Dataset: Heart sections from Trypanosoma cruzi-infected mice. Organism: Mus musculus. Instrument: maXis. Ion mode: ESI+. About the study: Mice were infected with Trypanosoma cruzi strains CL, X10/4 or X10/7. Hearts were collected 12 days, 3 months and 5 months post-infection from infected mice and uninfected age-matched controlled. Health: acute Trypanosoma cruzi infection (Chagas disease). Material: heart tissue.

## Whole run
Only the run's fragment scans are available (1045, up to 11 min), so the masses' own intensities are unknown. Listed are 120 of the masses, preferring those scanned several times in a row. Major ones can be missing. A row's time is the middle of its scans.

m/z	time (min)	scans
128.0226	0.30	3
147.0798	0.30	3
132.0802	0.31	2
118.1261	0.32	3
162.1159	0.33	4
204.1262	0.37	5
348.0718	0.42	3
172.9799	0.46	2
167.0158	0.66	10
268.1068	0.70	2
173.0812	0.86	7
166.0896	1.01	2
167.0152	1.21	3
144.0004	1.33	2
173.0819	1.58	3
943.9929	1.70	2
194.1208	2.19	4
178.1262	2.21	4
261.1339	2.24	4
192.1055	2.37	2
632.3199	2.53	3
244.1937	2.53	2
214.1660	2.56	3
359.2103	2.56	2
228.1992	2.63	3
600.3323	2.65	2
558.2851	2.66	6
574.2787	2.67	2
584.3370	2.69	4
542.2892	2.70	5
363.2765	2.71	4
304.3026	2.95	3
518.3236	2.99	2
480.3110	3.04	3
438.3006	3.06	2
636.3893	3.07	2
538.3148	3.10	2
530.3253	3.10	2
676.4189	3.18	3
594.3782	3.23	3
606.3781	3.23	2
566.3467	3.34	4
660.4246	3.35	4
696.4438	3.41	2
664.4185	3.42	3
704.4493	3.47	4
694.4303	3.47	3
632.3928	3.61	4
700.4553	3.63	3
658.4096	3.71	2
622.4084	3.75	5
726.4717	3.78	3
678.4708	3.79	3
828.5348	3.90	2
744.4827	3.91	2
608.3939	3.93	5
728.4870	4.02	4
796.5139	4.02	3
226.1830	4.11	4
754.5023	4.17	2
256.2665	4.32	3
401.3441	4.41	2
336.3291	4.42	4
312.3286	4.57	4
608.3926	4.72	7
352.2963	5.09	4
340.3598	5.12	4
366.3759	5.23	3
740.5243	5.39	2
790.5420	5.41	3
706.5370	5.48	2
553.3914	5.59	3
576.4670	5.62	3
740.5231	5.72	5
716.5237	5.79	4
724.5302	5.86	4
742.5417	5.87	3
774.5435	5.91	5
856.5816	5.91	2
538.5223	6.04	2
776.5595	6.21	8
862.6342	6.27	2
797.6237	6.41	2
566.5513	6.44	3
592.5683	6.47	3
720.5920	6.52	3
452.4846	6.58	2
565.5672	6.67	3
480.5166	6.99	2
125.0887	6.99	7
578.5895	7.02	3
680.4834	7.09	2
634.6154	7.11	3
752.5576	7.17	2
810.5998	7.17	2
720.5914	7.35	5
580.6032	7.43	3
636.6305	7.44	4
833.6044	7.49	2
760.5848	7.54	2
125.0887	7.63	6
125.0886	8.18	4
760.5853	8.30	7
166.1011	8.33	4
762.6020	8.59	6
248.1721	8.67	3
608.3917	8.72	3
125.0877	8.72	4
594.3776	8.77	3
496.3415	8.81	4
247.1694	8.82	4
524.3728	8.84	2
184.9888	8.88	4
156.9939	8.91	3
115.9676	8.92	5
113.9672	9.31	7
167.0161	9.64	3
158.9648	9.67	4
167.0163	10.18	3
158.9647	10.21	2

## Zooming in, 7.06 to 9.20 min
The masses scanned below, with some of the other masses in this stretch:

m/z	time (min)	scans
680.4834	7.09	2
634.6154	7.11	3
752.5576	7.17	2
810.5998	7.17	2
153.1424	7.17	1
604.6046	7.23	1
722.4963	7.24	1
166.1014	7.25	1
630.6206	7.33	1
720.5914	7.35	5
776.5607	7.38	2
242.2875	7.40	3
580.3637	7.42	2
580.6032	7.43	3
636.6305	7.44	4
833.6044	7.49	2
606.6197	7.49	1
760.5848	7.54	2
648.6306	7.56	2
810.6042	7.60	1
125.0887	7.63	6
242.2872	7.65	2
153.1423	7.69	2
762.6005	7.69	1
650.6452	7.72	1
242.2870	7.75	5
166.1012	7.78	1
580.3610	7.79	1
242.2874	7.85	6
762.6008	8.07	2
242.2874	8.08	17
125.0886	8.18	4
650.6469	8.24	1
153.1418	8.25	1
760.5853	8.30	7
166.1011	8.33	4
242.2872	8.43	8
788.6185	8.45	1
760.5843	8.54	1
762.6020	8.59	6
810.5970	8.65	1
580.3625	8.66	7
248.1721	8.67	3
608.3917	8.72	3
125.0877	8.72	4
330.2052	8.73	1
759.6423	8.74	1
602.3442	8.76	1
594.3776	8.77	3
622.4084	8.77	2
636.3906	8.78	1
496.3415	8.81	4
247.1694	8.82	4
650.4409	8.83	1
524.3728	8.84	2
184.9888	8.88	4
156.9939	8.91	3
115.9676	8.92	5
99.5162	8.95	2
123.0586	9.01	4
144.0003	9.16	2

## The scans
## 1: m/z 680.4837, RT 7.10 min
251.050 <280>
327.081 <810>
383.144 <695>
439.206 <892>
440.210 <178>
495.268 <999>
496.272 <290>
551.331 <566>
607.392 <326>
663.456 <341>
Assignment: Likely Tris(2,4-di-tert-butylphenyl)phosphate, CC(C)(C)c1ccc(OP(=O)(Oc2ccc(C(C)(C)C)cc2C(C)(C)C)Oc2ccc(C(C)(C)C)cc2C(C)(C)C)c(C(C)(C)C)c1 (C42H63O4P, [M+NH4]+).
Peak formulas, by exact mass:
663.456 = C42H64O4P+ loss of NH3
607.392 = C38H56O4P+ loss of C4H11N
551.331 = C34H48O4P+
495.268 = C30H40O4P+
439.206 = C26H32O4P+
383.144 = C22H24O4P+
Candidates for C42H63O4P [M+NH4]+, with the chance of each:
Tris(2,4-di-tert-butylphenyl)phosphate, CC(C)(C)c1ccc(OP(=O)(Oc2ccc(C(C)(C)C)cc2C(C)(C)C)Oc2ccc(C(C)(C)C)cc2C(C)(C)C)c(C(C)(C)C)c1: 0.71
something else: 0.29

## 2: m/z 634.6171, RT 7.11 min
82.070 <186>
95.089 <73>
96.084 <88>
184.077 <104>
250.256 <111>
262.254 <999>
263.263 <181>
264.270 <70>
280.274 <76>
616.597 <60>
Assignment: Tentatively the lipid Cer 41:2;O2 (C41H79NO3, [M+H]+).
Peak formulas, by exact mass:
616.597 = C41H78NO2+ loss of H2O
264.270 = C18H34N+
262.254 = C18H32N+

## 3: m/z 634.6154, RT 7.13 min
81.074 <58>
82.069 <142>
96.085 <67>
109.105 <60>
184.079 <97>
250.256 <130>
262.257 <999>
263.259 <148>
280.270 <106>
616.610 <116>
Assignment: The ion is C41H80NO3+. A better scan would help confirm this. Much of the strong signal is not assigned to this ion.

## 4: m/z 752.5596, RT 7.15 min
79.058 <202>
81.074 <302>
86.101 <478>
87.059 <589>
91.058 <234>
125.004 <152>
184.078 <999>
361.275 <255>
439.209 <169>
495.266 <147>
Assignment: Ion C43H79NO7P+, likely [M+H]+ of C43H78NO7P; structure open. Much of the strong signal is not assigned to this ion.

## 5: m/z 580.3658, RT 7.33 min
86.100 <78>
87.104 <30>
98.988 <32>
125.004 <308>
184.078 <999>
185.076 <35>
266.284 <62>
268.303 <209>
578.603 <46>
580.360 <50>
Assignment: Ion C28H55NO9P+, likely [M+H]+ of C28H54NO9P; structure open. Class: Glycerophospholipids.
Peak formulas, by exact mass:
580.360 = precursor
266.284 = C18H36N+

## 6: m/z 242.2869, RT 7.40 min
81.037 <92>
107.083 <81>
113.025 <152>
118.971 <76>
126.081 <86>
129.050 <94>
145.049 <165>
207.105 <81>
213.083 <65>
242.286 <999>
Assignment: Ion formula probably C16H36N+. A better scan would help confirm this.

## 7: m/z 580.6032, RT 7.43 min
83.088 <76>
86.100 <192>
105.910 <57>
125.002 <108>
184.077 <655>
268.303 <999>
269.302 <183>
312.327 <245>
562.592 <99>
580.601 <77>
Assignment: Candidate ion formulas, none certain: C38H78NO2+ 0.88. Top candidate: [M+H]+ of C38H77NO2. If C38H78NO2+: peaks explained: 562.592 C38H76NO+, 312.327 C20H42NO+, 268.303 C18H38N+.

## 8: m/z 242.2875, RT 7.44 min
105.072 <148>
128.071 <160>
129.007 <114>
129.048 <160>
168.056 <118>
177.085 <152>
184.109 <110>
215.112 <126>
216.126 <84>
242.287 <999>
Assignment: Ion formula probably C16H36N+. A better scan would help confirm this.

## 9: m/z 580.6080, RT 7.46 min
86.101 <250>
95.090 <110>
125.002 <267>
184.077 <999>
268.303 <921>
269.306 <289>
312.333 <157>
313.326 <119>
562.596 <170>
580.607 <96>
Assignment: Mass differences fit H2O to 562.596. Candidate ion formulas, none certain: C38H78NO2+ 0.72. Top candidate: [M+H]+ of C38H77NO2. If C38H78NO2+: fragments: 562.596 C38H76NO+, 268.303 C18H38N+.

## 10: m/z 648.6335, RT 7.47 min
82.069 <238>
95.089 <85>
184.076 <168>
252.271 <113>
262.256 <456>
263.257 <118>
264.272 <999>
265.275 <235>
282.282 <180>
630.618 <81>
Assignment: The ion is C42H82NO3+. Much of the strong signal is not assigned to this ion.

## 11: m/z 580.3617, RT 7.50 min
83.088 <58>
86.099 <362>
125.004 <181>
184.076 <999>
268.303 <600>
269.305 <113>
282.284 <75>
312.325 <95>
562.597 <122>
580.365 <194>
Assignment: Ion formula probably C28H55NO9P+.

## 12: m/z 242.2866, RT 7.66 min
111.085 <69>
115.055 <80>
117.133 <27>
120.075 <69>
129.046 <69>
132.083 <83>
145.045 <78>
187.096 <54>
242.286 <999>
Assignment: The ion is C16H36N+. A better scan would help confirm this.

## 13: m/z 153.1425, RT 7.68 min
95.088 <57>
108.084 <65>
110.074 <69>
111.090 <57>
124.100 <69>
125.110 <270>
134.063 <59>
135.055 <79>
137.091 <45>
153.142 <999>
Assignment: Mass differences fit C2H4 to 125.110, C2H7N to 108.084.

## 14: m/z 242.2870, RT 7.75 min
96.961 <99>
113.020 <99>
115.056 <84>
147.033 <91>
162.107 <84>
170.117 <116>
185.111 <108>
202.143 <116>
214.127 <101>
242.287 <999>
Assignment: Ion formula probably C16H36N+. A better scan would help confirm this.

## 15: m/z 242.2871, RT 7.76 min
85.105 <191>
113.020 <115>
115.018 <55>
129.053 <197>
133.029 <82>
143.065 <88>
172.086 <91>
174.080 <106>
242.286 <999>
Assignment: Ion formula probably C16H36N+. A better scan would help confirm this.

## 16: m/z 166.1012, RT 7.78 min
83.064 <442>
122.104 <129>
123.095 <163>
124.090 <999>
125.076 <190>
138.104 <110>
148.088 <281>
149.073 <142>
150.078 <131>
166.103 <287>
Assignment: Mass differences fit C2H2O to 124.090, HNCO to 123.095.

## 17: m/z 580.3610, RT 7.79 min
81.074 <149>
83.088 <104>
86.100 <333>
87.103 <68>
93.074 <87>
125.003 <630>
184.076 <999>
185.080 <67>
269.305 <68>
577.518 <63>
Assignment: Ion C28H55NO9P+, likely [M+H]+ of C28H54NO9P; structure open.

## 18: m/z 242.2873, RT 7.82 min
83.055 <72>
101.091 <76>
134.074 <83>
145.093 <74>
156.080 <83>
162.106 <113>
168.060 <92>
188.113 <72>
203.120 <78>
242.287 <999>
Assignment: Ion formula probably C16H36N+. A better scan would help confirm this.

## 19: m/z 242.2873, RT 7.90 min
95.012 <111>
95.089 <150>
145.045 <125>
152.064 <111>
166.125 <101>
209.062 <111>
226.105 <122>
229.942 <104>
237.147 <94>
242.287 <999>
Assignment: Ion formula probably C16H36N+. A better scan would help confirm this.

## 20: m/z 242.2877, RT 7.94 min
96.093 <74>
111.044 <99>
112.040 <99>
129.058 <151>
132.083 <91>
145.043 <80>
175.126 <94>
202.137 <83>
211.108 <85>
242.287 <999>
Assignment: Unassigned.

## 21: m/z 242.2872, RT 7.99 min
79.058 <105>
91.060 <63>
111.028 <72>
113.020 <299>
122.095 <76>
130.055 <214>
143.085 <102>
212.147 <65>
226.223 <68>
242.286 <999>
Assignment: Ion formula probably C16H36N+. A better scan would help confirm this.

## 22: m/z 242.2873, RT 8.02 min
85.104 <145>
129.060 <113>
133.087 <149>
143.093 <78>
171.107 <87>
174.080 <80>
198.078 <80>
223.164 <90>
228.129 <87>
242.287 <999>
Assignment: Ion formula probably C16H36N+. A better scan would help confirm this.

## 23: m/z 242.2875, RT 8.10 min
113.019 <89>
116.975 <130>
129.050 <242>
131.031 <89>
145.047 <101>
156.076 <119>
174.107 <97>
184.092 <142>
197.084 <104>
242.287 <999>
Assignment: Ion formula probably C16H36N+. A better scan would help confirm this.

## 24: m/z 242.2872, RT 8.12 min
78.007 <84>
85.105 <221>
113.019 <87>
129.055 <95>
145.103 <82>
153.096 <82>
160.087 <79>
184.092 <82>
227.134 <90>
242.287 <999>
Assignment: Ion formula probably C16H36N+. A better scan would help confirm this.

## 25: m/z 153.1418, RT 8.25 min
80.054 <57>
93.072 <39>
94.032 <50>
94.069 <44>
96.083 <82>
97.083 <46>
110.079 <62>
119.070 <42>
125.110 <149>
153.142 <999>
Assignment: Mass differences fit C2H4 to 125.110, C3H9N to 94.069.

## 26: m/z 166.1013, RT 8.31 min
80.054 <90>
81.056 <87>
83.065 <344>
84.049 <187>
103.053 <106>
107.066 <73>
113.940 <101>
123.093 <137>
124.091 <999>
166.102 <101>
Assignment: Mass differences fit C2H2O to 124.091.

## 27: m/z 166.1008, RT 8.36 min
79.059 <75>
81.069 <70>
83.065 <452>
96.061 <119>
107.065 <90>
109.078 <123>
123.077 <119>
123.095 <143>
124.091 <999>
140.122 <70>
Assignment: Mass differences fit C2H2O to 124.091, HNCO to 123.095.

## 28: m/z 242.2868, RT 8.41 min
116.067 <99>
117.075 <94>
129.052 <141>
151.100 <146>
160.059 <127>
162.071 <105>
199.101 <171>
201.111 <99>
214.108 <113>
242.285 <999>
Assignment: Ion formula probably C16H36N+. A better scan would help confirm this.

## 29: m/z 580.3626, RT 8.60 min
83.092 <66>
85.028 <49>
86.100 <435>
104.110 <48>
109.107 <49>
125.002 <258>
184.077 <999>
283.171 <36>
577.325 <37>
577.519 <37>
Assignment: Ion C28H55NO9P+, likely [M+H]+ of C28H54NO9P; structure open. Class: Glycerophospholipids. A better scan would help confirm this.
Peak formulas, by exact mass:
85.028 = C4H5O2+

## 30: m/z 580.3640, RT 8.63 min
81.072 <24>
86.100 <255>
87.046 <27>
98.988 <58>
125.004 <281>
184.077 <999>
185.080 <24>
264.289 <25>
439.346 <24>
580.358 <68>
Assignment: Ion C28H55NO9P+, likely [M+H]+ of C28H54NO9P; structure open. Class: Glycerophospholipids. A better scan would help confirm this.

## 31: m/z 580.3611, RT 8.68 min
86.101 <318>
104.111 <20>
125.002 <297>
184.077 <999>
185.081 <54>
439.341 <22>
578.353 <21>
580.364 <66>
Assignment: Ion C28H55NO9P+, likely [M+H]+ of C28H54NO9P; structure open. Class: Glycerophospholipids.

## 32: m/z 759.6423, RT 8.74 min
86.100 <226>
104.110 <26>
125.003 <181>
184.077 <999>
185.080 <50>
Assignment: Tentatively the lipid SM 38:1;O2 (C43H87N2O6P, [M+H]+). A better scan would help confirm this.

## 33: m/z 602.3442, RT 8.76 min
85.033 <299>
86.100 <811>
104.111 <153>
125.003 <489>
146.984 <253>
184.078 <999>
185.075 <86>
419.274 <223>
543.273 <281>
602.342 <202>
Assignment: Ion formula probably C30H53NO9P+. A better scan would help confirm this. Much of the strong signal is not assigned to this ion.

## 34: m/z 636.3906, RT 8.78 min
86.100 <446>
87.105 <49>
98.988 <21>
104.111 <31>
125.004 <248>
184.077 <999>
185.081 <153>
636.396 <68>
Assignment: Ion formula probably C31H59NO10P+.

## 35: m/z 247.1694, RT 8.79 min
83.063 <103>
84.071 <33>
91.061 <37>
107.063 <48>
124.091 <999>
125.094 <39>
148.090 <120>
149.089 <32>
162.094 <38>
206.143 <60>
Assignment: Ion formula probably C12H19N6+. A better scan would help confirm this. Much of the strong signal is not assigned to this ion.

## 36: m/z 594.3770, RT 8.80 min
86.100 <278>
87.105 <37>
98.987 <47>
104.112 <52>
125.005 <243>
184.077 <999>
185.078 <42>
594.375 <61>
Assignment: Likely the lipid PC 21:1;O (C29H57NO9P, [M]+).

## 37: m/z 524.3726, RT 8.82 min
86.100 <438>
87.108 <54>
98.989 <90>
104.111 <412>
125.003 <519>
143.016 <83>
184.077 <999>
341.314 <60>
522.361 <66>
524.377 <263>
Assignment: The ion is C26H55NO7P+. Class: Glycerophospholipids. A better scan would help confirm this.

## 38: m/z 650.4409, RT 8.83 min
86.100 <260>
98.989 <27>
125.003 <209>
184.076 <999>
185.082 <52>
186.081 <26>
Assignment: Tentatively the lipid PC 25:1;O (C33H65NO9P, [M]+).

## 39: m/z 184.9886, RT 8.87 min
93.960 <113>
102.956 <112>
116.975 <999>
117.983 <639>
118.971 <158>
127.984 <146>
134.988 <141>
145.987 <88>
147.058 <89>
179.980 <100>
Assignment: Reads as inorganic or metal-containing ion. A better scan would help confirm this.

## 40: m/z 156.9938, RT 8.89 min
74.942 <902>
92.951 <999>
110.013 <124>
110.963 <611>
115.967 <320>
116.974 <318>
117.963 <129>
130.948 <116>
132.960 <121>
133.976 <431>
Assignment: Reads as inorganic or metal-containing ion.

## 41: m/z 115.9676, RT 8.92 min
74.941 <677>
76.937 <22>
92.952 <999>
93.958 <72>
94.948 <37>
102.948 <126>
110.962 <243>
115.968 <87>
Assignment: Reads as inorganic or metal-containing ion.

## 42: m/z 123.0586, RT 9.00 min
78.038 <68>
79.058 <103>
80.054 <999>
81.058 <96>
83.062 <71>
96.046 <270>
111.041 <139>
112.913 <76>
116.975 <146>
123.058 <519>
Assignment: Mass differences fit HNCO to 80.054.

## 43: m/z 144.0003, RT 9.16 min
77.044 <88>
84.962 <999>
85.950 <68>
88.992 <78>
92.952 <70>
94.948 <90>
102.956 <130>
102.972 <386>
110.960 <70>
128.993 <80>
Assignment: Reads as inorganic or metal-containing ion. A better scan would help confirm this.

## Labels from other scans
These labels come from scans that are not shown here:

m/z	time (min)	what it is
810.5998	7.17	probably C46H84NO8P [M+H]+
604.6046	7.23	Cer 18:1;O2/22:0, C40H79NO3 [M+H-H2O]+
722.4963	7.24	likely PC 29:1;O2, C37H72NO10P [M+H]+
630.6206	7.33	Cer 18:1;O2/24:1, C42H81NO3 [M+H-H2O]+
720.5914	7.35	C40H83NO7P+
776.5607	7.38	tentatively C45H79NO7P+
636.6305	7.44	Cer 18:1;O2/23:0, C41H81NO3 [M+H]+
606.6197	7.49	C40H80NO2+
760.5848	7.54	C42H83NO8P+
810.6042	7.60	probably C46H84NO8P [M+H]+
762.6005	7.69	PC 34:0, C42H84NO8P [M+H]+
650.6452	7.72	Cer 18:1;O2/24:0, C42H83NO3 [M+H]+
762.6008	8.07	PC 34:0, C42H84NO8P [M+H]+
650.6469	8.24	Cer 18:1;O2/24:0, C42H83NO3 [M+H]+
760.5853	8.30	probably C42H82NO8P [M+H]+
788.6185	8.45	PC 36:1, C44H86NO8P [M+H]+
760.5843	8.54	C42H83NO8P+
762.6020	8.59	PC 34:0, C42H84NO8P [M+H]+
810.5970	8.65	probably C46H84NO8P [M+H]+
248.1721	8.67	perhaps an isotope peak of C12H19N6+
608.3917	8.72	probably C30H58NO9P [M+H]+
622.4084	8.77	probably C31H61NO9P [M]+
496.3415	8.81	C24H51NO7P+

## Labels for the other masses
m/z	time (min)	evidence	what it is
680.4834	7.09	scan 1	likely Tris(2,4-di-tert-butylphenyl)phosphate, C42H63O4P [M+NH4]+, usually a lab contaminant
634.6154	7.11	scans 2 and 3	tentatively Cer 41:2;O2, C41H79NO3 [M+H]+
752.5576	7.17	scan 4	probably C43H78NO7P [M+H]+ (the spectrum may be mixed)
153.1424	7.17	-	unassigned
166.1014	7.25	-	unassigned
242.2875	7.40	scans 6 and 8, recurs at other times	tentatively C16H36N+ (perhaps background, or a peak's tail)
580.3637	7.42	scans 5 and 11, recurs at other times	probably C28H54NO9P [M+H]+ (perhaps background, or a peak's tail)
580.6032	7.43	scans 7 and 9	unassigned
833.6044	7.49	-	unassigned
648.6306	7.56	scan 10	probably C42H82NO3+ (the spectrum may be mixed)
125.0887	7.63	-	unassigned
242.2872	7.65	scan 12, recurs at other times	probably C16H36N+ (perhaps background, or a peak's tail)
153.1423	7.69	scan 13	unassigned
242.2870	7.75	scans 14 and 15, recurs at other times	tentatively C16H36N+ (perhaps background, or a peak's tail)
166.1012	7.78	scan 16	unassigned
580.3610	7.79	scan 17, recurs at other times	probably C28H54NO9P [M+H]+ (perhaps background, or a peak's tail)
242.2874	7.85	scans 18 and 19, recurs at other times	tentatively C16H36N+ (perhaps background, or a peak's tail)
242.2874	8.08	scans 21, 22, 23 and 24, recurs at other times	tentatively C16H36N+ (perhaps background, or a peak's tail)
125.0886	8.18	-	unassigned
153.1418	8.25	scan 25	unassigned
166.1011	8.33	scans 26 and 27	unassigned
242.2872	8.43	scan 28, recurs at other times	tentatively C16H36N+ (perhaps background, or a peak's tail)
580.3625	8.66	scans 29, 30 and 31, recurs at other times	probably C28H54NO9P [M+H]+ (perhaps background, or a peak's tail)
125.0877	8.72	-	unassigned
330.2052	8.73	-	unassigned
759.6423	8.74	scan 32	tentatively SM 38:1;O2, C43H87N2O6P [M+H]+
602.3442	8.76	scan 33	tentatively C30H53NO9P+ (the spectrum may be mixed)
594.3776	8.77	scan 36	likely PC 21:1;O, C29H57NO9P [M]+
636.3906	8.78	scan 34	tentatively C31H59NO10P+
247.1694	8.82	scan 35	tentatively C12H19N6+ (the spectrum may be mixed)
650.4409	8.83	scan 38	tentatively PC 25:1;O, C33H65NO9P [M]+
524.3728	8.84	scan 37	probably C26H55NO7P+
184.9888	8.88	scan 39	probably an inorganic or metal-containing ion
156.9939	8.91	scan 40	probably an inorganic or metal-containing ion
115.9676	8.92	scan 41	probably an inorganic or metal-containing ion
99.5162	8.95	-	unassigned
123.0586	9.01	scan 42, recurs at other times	unassigned (perhaps background, or a peak's tail)
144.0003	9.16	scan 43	probably an inorganic or metal-containing ion